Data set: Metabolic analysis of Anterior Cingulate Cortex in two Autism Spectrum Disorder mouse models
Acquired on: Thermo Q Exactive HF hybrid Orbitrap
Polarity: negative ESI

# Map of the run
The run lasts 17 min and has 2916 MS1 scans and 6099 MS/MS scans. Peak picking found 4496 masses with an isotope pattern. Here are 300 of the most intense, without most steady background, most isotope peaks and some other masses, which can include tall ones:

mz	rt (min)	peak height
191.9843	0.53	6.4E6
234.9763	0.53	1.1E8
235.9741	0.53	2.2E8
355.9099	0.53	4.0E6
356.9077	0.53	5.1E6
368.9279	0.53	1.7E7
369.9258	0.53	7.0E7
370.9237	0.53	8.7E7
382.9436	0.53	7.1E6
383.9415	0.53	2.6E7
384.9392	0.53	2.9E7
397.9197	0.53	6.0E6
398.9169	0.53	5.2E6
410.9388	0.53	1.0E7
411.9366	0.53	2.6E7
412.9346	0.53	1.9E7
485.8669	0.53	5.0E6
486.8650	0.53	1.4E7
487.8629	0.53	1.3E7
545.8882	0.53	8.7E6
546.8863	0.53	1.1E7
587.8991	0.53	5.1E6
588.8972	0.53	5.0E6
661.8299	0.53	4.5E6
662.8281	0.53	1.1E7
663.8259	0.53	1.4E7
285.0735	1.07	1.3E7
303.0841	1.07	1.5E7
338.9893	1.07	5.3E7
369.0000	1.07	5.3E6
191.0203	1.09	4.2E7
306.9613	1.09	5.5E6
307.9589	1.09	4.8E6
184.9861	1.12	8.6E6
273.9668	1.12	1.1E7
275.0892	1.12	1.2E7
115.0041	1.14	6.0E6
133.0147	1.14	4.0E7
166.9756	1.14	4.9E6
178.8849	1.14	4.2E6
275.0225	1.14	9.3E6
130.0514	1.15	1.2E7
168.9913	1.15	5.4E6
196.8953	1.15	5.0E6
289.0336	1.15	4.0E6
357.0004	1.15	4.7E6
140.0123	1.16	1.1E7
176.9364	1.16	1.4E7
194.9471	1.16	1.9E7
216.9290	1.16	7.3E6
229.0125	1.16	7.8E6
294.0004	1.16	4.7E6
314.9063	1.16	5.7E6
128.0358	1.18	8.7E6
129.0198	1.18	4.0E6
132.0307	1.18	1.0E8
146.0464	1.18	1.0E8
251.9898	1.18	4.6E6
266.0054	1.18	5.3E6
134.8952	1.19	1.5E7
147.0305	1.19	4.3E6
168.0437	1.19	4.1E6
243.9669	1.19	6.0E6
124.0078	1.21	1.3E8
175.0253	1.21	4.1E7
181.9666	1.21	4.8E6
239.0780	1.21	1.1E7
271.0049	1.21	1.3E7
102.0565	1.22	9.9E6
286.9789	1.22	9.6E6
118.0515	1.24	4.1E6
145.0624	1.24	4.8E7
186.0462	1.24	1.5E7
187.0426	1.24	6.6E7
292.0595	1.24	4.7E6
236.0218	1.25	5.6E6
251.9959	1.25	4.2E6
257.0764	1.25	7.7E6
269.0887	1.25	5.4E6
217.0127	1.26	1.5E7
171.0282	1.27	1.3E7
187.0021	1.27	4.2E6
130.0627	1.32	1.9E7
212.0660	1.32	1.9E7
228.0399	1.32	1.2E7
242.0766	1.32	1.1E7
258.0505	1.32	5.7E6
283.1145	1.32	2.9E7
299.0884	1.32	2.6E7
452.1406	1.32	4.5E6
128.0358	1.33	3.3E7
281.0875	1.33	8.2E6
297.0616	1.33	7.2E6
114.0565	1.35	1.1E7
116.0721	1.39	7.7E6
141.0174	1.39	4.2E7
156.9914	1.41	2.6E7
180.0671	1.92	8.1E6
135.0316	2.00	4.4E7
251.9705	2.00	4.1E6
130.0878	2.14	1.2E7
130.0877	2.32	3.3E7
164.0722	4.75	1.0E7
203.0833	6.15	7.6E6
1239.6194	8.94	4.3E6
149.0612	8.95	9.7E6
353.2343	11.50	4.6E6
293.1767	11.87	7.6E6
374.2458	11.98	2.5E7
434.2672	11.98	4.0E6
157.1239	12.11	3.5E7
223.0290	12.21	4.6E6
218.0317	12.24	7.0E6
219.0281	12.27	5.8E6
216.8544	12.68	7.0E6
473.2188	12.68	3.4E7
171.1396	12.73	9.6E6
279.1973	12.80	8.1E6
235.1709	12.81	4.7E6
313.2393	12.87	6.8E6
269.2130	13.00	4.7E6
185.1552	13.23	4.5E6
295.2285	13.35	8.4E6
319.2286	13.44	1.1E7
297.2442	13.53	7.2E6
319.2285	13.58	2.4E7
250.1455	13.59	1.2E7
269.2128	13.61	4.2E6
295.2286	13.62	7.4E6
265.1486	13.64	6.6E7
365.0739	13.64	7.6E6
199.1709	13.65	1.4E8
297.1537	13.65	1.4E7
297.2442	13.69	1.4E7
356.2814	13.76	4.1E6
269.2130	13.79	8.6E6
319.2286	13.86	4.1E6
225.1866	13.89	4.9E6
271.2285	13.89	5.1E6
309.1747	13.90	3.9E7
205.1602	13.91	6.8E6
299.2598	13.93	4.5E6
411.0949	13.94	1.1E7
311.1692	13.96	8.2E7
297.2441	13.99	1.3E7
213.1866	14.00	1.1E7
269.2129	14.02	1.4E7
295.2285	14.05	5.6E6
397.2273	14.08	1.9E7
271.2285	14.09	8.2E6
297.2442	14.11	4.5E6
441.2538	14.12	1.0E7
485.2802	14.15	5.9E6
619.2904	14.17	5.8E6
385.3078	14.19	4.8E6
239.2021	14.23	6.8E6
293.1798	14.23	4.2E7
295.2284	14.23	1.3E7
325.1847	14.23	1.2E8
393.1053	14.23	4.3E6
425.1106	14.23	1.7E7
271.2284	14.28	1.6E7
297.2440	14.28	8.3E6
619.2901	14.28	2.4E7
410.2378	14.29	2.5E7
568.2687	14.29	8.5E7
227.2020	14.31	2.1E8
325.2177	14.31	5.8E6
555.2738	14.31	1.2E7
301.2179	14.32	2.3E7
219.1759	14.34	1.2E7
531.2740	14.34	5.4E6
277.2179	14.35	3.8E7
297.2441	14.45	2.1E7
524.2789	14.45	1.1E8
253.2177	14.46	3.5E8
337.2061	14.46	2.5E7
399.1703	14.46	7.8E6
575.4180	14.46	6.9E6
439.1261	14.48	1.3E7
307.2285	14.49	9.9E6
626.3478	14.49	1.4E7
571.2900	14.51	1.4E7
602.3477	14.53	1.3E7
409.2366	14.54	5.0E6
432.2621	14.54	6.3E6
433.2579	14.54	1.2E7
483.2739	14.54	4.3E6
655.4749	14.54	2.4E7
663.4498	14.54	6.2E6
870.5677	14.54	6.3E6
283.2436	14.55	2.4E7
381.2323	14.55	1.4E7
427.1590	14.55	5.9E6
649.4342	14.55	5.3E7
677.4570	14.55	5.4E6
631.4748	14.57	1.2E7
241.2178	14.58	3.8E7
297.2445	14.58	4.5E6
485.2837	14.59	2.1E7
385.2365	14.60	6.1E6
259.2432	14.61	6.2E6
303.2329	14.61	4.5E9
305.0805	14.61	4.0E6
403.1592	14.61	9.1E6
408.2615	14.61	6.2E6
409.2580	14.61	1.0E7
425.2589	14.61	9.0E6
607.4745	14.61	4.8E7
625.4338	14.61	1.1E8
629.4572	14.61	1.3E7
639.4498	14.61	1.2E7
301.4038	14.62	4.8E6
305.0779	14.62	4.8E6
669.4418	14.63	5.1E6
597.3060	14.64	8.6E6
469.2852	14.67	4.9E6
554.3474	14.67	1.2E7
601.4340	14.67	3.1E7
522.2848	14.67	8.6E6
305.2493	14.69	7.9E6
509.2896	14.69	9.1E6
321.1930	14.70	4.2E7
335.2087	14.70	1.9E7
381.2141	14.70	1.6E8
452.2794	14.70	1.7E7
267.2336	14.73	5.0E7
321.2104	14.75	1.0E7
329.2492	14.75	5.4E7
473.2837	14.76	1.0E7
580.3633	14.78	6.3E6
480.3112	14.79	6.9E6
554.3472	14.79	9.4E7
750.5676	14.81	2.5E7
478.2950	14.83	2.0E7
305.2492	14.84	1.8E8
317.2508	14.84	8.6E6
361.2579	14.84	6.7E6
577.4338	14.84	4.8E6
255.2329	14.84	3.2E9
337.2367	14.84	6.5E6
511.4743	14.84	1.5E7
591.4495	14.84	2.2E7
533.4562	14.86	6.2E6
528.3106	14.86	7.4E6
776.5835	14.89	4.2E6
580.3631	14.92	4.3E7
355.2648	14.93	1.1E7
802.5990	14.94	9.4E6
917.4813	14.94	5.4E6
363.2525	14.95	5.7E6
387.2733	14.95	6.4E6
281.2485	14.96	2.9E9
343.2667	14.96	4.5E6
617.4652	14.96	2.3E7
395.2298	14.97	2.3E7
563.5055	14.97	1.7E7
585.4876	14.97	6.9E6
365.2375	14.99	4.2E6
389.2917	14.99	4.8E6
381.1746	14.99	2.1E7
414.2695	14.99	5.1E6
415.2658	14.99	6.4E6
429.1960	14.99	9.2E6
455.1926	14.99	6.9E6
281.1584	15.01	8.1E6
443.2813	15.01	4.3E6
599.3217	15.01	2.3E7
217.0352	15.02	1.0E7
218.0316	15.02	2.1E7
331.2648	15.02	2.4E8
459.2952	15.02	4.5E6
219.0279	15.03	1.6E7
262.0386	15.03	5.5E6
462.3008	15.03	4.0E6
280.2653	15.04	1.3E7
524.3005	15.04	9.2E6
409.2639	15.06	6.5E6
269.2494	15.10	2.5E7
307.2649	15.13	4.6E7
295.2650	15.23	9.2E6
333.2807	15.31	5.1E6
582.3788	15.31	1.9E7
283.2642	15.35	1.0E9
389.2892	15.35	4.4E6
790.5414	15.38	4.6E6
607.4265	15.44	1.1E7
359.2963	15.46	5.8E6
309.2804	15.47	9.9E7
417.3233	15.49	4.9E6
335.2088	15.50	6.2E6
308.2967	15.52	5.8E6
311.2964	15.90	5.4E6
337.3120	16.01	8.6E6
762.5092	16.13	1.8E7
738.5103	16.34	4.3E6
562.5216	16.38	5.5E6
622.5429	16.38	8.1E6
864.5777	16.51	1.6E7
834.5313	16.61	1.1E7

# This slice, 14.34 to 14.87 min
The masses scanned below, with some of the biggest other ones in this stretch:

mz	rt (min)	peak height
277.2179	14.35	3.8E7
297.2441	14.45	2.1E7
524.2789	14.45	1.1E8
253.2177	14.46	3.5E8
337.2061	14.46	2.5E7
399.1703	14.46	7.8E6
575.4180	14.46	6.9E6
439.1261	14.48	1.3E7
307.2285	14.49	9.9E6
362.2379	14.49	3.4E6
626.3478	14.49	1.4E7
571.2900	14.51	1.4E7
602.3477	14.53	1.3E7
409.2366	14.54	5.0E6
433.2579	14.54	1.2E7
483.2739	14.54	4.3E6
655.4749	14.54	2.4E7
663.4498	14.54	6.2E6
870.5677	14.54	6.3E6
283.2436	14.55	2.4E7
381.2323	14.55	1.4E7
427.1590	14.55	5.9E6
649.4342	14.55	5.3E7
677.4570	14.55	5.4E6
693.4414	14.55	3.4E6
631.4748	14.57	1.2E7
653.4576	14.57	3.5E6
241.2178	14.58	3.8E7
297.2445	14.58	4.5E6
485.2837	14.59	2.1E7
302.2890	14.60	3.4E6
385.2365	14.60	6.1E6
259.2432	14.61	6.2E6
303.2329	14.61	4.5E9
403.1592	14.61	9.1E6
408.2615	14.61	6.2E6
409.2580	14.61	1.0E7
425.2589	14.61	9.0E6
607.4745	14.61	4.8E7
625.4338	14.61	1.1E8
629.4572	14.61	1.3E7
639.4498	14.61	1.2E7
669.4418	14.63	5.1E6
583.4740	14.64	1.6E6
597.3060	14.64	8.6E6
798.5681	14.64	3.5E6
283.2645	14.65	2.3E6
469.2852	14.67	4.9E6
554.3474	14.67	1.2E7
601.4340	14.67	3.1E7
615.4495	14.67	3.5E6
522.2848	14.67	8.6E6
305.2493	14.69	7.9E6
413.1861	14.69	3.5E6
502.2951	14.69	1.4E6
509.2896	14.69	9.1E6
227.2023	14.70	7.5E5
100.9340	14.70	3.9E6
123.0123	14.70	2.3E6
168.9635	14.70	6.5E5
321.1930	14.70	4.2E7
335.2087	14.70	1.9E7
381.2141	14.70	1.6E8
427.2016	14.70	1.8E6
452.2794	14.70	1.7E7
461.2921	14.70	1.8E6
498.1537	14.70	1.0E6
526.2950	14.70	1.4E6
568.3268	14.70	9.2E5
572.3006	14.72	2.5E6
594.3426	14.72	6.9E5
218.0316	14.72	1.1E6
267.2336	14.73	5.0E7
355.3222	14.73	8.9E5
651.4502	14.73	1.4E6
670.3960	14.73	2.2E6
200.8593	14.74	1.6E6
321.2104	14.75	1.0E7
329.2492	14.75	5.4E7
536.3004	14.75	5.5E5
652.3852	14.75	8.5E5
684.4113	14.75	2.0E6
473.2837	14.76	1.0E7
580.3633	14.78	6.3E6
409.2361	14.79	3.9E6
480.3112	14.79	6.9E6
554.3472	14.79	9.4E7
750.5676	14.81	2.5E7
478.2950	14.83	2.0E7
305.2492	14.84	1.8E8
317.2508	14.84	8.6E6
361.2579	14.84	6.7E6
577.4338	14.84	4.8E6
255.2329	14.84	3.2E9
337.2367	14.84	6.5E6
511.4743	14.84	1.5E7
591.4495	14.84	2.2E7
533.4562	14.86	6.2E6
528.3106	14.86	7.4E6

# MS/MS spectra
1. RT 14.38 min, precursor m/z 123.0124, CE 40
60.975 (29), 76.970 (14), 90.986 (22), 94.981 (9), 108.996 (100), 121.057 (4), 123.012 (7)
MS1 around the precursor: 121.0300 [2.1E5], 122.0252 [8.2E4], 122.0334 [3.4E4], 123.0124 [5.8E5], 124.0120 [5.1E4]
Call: Ion formula probably C3H7O3S-. Confidence 0.63.
Peaks: 123.012 C3H7O3S- precursor | 108.996 C2H5O3S- | 94.981 CH3O3S- | 90.986 C2H3O2S- | 76.970 CHO2S- | 60.975 CHOS-

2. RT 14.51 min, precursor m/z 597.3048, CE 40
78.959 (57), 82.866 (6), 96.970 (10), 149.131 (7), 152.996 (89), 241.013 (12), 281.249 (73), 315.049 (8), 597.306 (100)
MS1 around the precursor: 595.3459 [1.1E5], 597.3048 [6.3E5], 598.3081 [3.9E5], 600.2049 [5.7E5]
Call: LPI 18:1, C27H51O12P, [M-H]-; lysophosphatidylinositol by its class-specific fragments. Double-bond position and branching are not determined.
Peaks: 597.306 C27H50O12P- precursor | 315.049 C9H16O10P- | 281.249 C18H33O2- | 241.013 C6H10O8P- | 152.996 C3H6O5P- | 96.970 H2O4P- | 78.959 O3P-

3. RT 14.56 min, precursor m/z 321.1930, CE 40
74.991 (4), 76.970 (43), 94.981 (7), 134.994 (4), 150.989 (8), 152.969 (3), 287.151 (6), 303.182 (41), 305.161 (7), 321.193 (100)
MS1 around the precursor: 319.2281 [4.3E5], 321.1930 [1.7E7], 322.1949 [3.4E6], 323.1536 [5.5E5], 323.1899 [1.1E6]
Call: Ion formula probably C15H29O7-. Another ion of the same compound would help confirm this. Confidence 0.53.
Peaks: 321.193 C15H29O7- precursor | 305.161 C14H25O7- | 303.182 C15H27O6- | 287.151 C14H23O6- | 134.994 C3H3O6-

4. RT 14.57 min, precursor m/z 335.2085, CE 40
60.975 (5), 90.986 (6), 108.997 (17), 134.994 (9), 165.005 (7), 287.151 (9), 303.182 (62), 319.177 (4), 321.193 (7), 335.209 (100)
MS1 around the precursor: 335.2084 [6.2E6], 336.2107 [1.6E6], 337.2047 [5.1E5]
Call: Ion formula probably C16H31O7-. Another ion of the same compound would help confirm this. Confidence 0.76.
Peaks: 335.209 C16H31O7- precursor | 321.193 C15H29O7- | 319.177 C15H27O7- | 303.182 C15H27O6- | 287.151 C14H23O6- | 165.005 C4H5O7- | 134.994 C3H3O6-

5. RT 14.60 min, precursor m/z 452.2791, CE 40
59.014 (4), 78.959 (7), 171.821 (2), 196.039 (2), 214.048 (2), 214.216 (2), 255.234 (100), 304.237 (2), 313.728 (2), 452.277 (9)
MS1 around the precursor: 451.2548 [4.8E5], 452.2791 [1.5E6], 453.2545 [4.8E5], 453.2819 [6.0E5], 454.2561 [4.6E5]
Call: Fragments are those of a lysophosphatidylethanolamine. Mass fits LPE 16:0, C21H44NO7P, as [M-H]-. The spectrum gives chain length, not branching or attachment site.
Peaks: 452.277 C21H43NO7P- precursor | 255.234 C16H31O2- | 78.959 O3P-

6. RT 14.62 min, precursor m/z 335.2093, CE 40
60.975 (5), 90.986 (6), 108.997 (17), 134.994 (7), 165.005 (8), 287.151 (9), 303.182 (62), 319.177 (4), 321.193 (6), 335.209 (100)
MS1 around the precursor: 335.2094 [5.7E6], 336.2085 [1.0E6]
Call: Ion formula probably C16H31O7-. Another ion of the same compound would help confirm this. Confidence 0.76.
Peaks: 335.209 C16H31O7- precursor | 321.193 C15H29O7- | 319.177 C15H27O7- | 303.182 C15H27O6- | 287.151 C14H23O6- | 165.005 C4H5O7- | 134.994 C3H3O6-

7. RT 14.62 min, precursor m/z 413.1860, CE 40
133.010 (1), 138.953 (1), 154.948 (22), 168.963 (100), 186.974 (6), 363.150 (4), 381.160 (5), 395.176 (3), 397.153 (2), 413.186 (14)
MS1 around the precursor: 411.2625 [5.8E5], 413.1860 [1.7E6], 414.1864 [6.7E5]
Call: Formula candidates: C17H33O9S- 0.14.

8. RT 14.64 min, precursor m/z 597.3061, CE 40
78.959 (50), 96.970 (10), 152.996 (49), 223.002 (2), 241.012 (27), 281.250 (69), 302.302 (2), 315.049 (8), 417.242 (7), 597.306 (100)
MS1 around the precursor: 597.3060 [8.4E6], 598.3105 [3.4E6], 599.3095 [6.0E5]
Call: LPI 18:1, C27H51O12P, [M-H]-; lysophosphatidylinositol by its class-specific fragments.
Peaks: 597.306 C27H50O12P- precursor | 417.242 C21H38O6P- | 315.049 C9H16O10P- | 281.250 C18H33O2- | 241.012 C6H10O8P- | 152.996 C3H6O5P- | 96.970 H2O4P- | 78.959 O3P-

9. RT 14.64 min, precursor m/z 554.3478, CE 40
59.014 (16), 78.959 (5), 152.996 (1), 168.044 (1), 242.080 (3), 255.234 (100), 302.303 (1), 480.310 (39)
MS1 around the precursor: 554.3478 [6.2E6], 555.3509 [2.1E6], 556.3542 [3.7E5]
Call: Composition C26H53NO9P-; not identified further. Confidence 1.00. Class: Glycerophospholipids.
Peaks: 480.310 C23H47NO7P- | 255.234 C16H31O2- | 78.959 O3P- | 59.014 C2H3O2-

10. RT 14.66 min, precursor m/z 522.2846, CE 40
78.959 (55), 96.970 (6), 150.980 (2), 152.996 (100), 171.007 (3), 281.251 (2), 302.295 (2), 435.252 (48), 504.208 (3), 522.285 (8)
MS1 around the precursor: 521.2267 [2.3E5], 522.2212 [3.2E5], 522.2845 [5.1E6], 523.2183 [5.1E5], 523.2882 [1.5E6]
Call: [M-H]- of LPS 18:1, C24H46NO9P; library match, given at the level the spectrum supports. The chain is known only by its carbons and double bonds. Compound class: lysophosphatidylserine.
Peaks: 522.285 C24H45NO9P- precursor | 435.252 C21H40O7P- | 171.007 C3H8O6P- | 152.996 C3H6O5P- | 96.970 H2O4P- | 78.959 O3P-

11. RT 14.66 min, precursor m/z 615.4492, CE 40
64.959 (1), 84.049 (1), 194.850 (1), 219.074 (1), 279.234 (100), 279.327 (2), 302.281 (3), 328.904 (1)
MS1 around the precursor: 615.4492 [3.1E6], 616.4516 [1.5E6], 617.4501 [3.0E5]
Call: Formula candidates: C34H63O9- 0.81.

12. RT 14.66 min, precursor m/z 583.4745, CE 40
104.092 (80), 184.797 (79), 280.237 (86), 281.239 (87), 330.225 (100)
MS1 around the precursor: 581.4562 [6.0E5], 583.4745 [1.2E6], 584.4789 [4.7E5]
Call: Ion formula probably C38H63O4-. Much of the strong signal is not assigned to this ion.

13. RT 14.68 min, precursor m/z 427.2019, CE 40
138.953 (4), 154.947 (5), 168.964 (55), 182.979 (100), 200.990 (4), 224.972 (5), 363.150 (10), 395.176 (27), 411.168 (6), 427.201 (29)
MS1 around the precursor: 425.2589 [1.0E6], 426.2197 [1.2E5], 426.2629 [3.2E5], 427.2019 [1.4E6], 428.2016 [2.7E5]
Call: Neutral losses: CH4O to 395.176. Formula candidates: C18H35O9S- 0.38.

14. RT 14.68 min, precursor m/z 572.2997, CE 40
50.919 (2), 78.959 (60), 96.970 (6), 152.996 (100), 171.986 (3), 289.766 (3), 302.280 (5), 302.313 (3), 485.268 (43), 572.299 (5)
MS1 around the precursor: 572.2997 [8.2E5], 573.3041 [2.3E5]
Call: Composition C28H47NO9P-; not identified further. Confidence 1.00. Class: Glycerophospholipids.
Peaks: 572.299 C28H47NO9P- precursor | 485.268 C25H42O7P- | 152.996 C3H6O5P- | 96.970 H2O4P- | 78.959 O3P-

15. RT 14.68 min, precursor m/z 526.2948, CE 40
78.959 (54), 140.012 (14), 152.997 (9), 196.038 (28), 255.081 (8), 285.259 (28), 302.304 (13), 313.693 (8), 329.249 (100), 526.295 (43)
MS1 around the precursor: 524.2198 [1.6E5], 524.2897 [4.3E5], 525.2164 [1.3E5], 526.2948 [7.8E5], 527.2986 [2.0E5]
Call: Level 3: LPE 22:5 | C27H46NO7P | [M-H]-.
Peaks: 526.295 C27H45NO7P- precursor | 329.249 C22H33O2- | 285.259 C21H33- | 255.081 C19H11O- | 196.038 C5H11NO5P- | 152.997 C3H6O5P- | 140.012 C2H7NO4P- | 78.959 O3P-

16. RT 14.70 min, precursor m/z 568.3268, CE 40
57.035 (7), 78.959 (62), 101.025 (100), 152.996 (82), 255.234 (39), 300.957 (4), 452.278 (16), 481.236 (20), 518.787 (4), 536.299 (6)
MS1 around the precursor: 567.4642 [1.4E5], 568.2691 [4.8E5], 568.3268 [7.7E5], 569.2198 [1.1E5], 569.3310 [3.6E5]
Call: The ion is best explained as C26H51NO10P-.
Peaks: 536.299 C25H47NO9P- | 452.278 C25H40O7-• | 255.234 C16H31O2- | 152.996 C3H6O5P- | 101.025 C4H5O3- | 78.959 O3P- | 57.035 C3H5O-

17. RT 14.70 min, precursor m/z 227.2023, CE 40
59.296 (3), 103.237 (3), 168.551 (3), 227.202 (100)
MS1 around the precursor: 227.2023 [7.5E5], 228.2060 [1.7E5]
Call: Ion formula probably C14H27O2-. A better scan would help confirm this.

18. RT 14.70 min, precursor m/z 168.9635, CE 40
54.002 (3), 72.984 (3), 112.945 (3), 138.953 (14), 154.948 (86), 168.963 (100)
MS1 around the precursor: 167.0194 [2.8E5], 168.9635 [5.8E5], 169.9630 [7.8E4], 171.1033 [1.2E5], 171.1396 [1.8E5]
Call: Reads as inorganic or metal-containing ion. Confidence 0.65.

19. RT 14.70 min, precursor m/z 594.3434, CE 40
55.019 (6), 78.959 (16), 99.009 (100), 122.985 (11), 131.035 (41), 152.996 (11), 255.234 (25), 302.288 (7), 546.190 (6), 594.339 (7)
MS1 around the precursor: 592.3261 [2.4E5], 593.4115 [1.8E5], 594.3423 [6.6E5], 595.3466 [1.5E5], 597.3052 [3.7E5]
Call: Probably PC 20:1;O2, C28H54NO10P, as [M-H]-. Confidence 0.78.
Peaks: 594.339 C28H53NO10P- precursor | 255.234 C16H31O2- | 152.996 C3H6O5P- | 131.035 C5H7O4- | 122.985 C2H4O4P- | 99.009 C4H3O3- | 78.959 O3P- | 55.019 C3H3O-

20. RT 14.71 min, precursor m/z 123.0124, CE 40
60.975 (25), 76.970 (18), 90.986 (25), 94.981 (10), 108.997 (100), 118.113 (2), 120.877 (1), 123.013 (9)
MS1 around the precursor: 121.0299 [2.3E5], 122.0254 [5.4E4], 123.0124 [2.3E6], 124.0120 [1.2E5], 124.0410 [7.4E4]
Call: Ion formula probably C3H7O3S-. Confidence 0.63.
Peaks: 123.013 C3H7O3S- precursor | 108.997 C2H5O3S- | 94.981 CH3O3S- | 90.986 C2H3O2S- | 76.970 CHO2S- | 60.975 CHOS-

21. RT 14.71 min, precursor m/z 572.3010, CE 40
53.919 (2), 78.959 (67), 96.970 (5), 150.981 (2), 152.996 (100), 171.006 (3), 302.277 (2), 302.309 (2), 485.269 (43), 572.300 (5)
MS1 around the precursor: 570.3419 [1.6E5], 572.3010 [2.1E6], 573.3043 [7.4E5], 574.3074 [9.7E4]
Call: Elutes with scan 15, and the two masses fit one molecule, C27H46NO7P, as [M-H]- there and [M+HCOO]- here. So this ion is probably C28H47NO9P-.
Peaks: 572.300 C28H47NO9P- precursor | 485.269 C25H42O7P- | 152.996 C3H6O5P- | 96.970 H2O4P- | 78.959 O3P-

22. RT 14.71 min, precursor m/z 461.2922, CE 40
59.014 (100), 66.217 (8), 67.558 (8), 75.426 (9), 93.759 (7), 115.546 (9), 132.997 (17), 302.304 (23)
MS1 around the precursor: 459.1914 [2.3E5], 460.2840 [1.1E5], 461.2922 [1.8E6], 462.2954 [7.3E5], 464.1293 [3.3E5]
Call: Ion formula probably C27H41O6-. Confidence 0.58.
Candidates for C26H40O4 [M+HCOO]-, with the chance of each: CC(=O)OC1CCC2(C)C(=CCC3C2CCC2(C)C(C(C)CCC(=O)O)CCC32)C1 0.12 | not listed 0.88
Peaks: 59.014 C2H3O2-

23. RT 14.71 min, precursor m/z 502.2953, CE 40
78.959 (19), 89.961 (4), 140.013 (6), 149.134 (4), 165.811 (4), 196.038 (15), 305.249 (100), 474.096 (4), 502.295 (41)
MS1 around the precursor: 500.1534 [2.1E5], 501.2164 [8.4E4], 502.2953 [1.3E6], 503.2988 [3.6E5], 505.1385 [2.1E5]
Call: Level 3: LPE 20:3 | C25H46NO7P | [M-H]-.
Peaks: 502.295 C25H45NO7P- precursor | 305.249 C20H33O2- | 196.038 C5H11NO5P- | 149.134 C11H17- | 140.013 C2H7NO4P- | 78.959 O3P-

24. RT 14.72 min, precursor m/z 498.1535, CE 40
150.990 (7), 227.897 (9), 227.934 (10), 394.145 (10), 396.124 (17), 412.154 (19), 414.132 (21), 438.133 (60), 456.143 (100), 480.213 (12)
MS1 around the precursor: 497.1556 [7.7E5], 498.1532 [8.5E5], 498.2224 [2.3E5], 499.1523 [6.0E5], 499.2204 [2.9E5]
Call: Neutral losses: C2H2O to 456.143, C2H4O2 to 438.133, C3H2O3 to 412.154.

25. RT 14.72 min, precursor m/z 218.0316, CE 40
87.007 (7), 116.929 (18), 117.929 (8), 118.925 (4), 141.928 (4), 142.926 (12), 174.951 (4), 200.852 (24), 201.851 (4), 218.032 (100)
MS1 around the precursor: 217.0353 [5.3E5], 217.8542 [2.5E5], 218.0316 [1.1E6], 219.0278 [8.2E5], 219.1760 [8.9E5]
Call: Reads as inorganic or metal-containing ion. Confidence 0.80.

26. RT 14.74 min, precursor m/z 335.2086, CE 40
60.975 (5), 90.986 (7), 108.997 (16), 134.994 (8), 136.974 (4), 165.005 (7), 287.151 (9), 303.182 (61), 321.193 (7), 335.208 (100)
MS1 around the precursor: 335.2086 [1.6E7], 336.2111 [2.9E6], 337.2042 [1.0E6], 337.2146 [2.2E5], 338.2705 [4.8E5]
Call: Ion formula probably C16H31O7-. Another ion of the same compound would help confirm this. Confidence 0.76.
Peaks: 335.208 C16H31O7- precursor | 321.193 C15H29O7- | 303.182 C15H27O6- | 287.151 C14H23O6- | 165.005 C4H5O7- | 134.994 C3H3O6-

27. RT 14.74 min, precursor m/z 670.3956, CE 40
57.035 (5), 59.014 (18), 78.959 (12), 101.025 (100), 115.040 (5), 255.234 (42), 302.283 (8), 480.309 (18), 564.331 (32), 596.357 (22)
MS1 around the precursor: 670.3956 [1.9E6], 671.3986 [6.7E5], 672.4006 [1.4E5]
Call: Ion formula probably C31H61NO12P-. Another ion of the same compound would help confirm this. Confidence 0.52.
Peaks: 596.357 C28H55NO10P- | 564.331 C27H51NO9P- | 255.234 C16H31O2- | 115.040 C5H7O3- | 101.025 C4H5O3- | 78.959 O3P- | 59.014 C2H3O2- | 57.035 C3H5O-

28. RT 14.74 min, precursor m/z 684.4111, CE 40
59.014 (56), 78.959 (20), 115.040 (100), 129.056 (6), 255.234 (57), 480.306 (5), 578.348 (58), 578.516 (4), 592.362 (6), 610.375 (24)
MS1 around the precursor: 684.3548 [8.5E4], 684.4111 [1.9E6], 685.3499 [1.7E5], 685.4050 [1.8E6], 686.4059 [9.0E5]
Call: Formula only (level 4): ion C32H63NO12P-; adduct uncertain.
Peaks: 610.375 C29H57NO10P- | 578.348 C28H53NO9P- | 255.234 C16H31O2- | 129.056 C6H9O3- | 115.040 C5H7O3- | 78.959 O3P- | 59.014 C2H3O2-

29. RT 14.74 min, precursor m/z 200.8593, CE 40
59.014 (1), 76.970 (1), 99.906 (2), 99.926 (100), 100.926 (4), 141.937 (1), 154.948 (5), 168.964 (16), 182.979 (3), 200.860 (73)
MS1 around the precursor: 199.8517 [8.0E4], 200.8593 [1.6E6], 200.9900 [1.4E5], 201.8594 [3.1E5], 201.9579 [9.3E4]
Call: Reads as inorganic or metal-containing ion. Confidence 0.80.

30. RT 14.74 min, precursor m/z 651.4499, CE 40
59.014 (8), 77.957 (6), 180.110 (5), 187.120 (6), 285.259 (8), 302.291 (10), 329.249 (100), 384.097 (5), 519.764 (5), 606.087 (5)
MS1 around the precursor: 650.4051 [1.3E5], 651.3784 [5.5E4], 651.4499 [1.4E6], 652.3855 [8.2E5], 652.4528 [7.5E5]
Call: Formula candidates: C37H63O9- 0.84. Top candidate: [M-H]- of C37H64O9. Assuming C37H63O9-: assigned ions: 329.249 C22H33O2-, 285.259 C21H33-, 59.014 C2H3O2-.

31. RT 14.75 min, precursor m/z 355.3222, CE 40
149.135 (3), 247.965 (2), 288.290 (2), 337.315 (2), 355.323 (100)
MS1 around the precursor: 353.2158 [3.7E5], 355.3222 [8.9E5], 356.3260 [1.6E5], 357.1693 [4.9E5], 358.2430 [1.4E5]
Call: Ion formula probably C22H43O3-.

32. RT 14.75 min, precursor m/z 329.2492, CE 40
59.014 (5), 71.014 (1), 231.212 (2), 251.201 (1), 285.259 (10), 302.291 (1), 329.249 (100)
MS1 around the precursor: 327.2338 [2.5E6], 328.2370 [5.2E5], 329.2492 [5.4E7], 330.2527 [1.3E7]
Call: Composition C22H33O2-; not identified further. Confidence 1.00. Class: Fatty Acyls. Possibly formed in the source.
Peaks: 329.249 C22H33O2- precursor | 285.259 C21H33- | 231.212 C17H27- | 71.014 C3H3O2- | 59.014 C2H3O2-

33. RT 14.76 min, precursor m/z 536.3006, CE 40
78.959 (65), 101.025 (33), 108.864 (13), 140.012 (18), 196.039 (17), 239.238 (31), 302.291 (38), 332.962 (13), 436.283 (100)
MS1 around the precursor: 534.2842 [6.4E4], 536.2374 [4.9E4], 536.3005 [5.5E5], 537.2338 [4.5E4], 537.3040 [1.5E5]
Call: Ion formula probably C25H47NO9P-. A better scan would help confirm this.

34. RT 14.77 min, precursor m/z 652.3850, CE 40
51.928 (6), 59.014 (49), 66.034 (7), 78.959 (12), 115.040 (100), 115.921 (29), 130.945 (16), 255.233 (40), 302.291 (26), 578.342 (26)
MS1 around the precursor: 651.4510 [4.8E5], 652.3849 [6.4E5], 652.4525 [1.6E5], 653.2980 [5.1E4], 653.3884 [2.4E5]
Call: Formula candidates: C31H59NO11P- 0.87. Top candidate: [M-H]- of C31H60NO11P. Assuming C31H59NO11P-: peaks explained: 255.233 C16H31O2-, 115.040 C5H7O3-, 78.959 O3P-, 59.014 C2H3O2-.

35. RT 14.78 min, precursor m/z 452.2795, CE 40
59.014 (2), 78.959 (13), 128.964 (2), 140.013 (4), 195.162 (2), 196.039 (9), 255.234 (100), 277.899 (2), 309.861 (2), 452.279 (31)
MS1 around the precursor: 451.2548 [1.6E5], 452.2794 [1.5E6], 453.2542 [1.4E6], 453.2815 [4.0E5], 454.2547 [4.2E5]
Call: lysophosphatidylethanolamine; LPE 16:0; C21H44NO7P; [M-H]-. Branching and the place of the chain on the backbone are not determined.
Peaks: 452.279 C21H43NO7P- precursor | 255.234 C16H31O2- | 196.039 C5H11NO5P- | 78.959 O3P-

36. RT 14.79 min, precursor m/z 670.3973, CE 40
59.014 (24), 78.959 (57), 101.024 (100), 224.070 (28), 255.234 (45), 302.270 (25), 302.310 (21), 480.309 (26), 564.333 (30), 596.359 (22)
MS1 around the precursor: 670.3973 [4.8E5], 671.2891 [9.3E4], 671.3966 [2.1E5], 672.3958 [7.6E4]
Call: Formula candidates: C31H61NO12P- 0.36.

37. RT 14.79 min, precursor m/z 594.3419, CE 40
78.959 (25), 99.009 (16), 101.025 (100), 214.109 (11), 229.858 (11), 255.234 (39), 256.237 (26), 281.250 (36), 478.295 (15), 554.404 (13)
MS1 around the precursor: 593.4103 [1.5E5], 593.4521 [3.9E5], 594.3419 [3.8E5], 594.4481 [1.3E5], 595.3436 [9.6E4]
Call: A weak lead: PC 20:1;O2, C28H54NO10P, [M-H]-. A better scan would help confirm this. Confidence 0.67.
Peaks: 478.295 C23H45NO7P- | 281.250 C18H33O2- | 255.234 C16H31O2- | 214.109 C10H16NO4- | 101.025 C4H5O3- | 99.009 C4H3O3- | 78.959 O3P-

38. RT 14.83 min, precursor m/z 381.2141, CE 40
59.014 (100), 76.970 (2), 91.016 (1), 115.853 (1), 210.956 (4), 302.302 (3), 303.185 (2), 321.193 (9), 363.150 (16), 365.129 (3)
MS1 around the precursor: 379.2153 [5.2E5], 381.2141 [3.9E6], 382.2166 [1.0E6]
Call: Ion formula probably C17H33O9-. A better scan would help confirm this. Confidence 0.76.
Peaks: 321.193 C15H29O7- | 59.014 C2H3O2-

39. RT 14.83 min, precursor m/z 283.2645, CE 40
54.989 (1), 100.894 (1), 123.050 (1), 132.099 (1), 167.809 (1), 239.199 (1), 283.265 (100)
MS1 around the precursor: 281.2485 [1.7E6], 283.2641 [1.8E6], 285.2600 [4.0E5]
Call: Ion formula probably C18H35O2-. A better scan would help confirm this.

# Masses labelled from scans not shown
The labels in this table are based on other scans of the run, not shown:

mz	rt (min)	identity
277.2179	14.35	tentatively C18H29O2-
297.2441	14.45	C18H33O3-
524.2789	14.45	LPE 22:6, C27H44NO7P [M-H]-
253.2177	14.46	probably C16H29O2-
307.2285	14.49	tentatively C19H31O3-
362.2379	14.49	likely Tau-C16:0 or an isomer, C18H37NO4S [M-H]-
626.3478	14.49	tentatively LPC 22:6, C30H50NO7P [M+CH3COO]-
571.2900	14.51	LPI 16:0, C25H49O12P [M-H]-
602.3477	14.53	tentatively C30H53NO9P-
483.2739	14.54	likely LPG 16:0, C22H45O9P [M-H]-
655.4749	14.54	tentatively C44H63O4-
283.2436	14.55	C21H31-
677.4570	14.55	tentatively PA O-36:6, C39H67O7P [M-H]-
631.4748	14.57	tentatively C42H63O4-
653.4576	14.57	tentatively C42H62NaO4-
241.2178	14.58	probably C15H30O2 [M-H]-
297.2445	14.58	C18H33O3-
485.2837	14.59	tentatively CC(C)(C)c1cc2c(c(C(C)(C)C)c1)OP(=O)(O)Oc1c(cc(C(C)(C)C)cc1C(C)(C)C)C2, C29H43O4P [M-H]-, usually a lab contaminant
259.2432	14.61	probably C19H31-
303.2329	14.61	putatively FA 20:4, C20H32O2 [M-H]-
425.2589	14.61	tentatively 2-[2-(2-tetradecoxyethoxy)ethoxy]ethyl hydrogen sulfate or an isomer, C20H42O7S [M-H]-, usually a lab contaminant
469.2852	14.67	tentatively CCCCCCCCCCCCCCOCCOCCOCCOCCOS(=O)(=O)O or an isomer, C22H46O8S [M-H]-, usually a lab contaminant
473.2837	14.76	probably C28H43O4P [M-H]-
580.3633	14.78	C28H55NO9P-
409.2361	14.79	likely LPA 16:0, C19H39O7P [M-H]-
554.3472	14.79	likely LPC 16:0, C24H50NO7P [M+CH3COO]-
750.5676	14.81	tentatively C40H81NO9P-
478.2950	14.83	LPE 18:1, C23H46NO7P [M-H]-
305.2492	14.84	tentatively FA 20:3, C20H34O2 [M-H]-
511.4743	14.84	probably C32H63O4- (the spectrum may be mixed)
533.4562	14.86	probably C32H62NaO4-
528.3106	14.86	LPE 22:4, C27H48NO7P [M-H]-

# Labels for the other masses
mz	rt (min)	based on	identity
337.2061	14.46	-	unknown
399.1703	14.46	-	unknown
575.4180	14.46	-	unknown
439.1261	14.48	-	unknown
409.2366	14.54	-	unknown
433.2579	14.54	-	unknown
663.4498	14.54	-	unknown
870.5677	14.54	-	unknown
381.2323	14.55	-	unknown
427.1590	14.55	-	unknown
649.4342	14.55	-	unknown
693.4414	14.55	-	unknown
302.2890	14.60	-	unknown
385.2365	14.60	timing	probably [M-H+CH3COONa]- of the molecule that gives 303.2329 (putatively FA 20:4)
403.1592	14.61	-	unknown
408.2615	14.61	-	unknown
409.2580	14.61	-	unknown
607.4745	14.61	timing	probably [2M-H]- of the molecule that gives 303.2329 (putatively FA 20:4)
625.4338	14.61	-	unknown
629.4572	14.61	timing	probably [2M+Na-2H]- of the molecule that gives 303.2329 (putatively FA 20:4)
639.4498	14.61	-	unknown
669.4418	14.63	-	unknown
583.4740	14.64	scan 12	tentatively C38H63O4- (the spectrum may be mixed)
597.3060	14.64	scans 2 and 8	LPI 18:1, C27H51O12P [M-H]-
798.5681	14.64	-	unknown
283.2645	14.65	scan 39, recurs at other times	tentatively C18H35O2- (perhaps background, or a peak's tail)
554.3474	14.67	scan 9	C26H53NO9P-
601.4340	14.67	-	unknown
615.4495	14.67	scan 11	unknown
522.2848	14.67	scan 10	putatively LPS 18:1, C24H46NO9P [M-H]-
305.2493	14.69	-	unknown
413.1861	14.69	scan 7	unknown
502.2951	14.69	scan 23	LPE 20:3, C25H46NO7P [M-H]-
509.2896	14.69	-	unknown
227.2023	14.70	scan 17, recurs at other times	tentatively C14H27O2- (perhaps background, or a peak's tail)
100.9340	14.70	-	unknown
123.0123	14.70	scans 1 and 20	tentatively C3H7O3S-
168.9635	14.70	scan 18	probably an inorganic or metal-containing ion
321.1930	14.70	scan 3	tentatively C15H29O7-
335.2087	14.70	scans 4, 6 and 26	tentatively C16H31O7-
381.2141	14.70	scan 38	tentatively C17H33O9-
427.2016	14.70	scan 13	unknown
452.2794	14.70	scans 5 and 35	LPE 16:0, C21H44NO7P [M-H]-
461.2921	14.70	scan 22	tentatively C27H41O6-
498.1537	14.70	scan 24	unknown
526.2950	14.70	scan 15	LPE 22:5, C27H46NO7P [M-H]-
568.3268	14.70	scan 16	C26H51NO10P-
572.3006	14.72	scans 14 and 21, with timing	probably [M+HCOO]- of the molecule that gives 526.2950 (LPE 22:5)
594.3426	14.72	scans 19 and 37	likely PC 20:1;O2, C28H54NO10P [M-H]-
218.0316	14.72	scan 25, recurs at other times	probably an inorganic or metal-containing ion (perhaps background, or a peak's tail)
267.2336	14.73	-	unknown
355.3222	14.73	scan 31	tentatively C22H43O3-
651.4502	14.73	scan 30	unknown
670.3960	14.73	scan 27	tentatively C31H61NO12P-
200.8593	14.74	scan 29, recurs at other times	probably an inorganic or metal-containing ion (perhaps background, or a peak's tail)
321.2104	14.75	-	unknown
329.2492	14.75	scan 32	C22H33O2-
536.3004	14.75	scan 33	tentatively C25H47NO9P-
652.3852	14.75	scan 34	unknown
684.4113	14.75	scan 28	C32H63NO12P-
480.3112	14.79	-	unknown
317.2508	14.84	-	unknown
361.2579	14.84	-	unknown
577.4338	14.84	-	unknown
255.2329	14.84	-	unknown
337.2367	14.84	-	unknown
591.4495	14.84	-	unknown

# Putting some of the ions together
- At 14.61 min, 4 masses probably come from one molecule, putatively FA 20:4 (C20H32O2): 303.2329 [M-H]-, 385.2365 [M-H+CH3COONa]-, 607.4745 [2M-H]- and 629.4572 [2M+Na-2H]-.
- At 14.70 min, 2 masses probably come from one molecule, LPE 22:5 (C27H46NO7P): 526.2950 [M-H]- and 572.3006 [M+HCOO]-.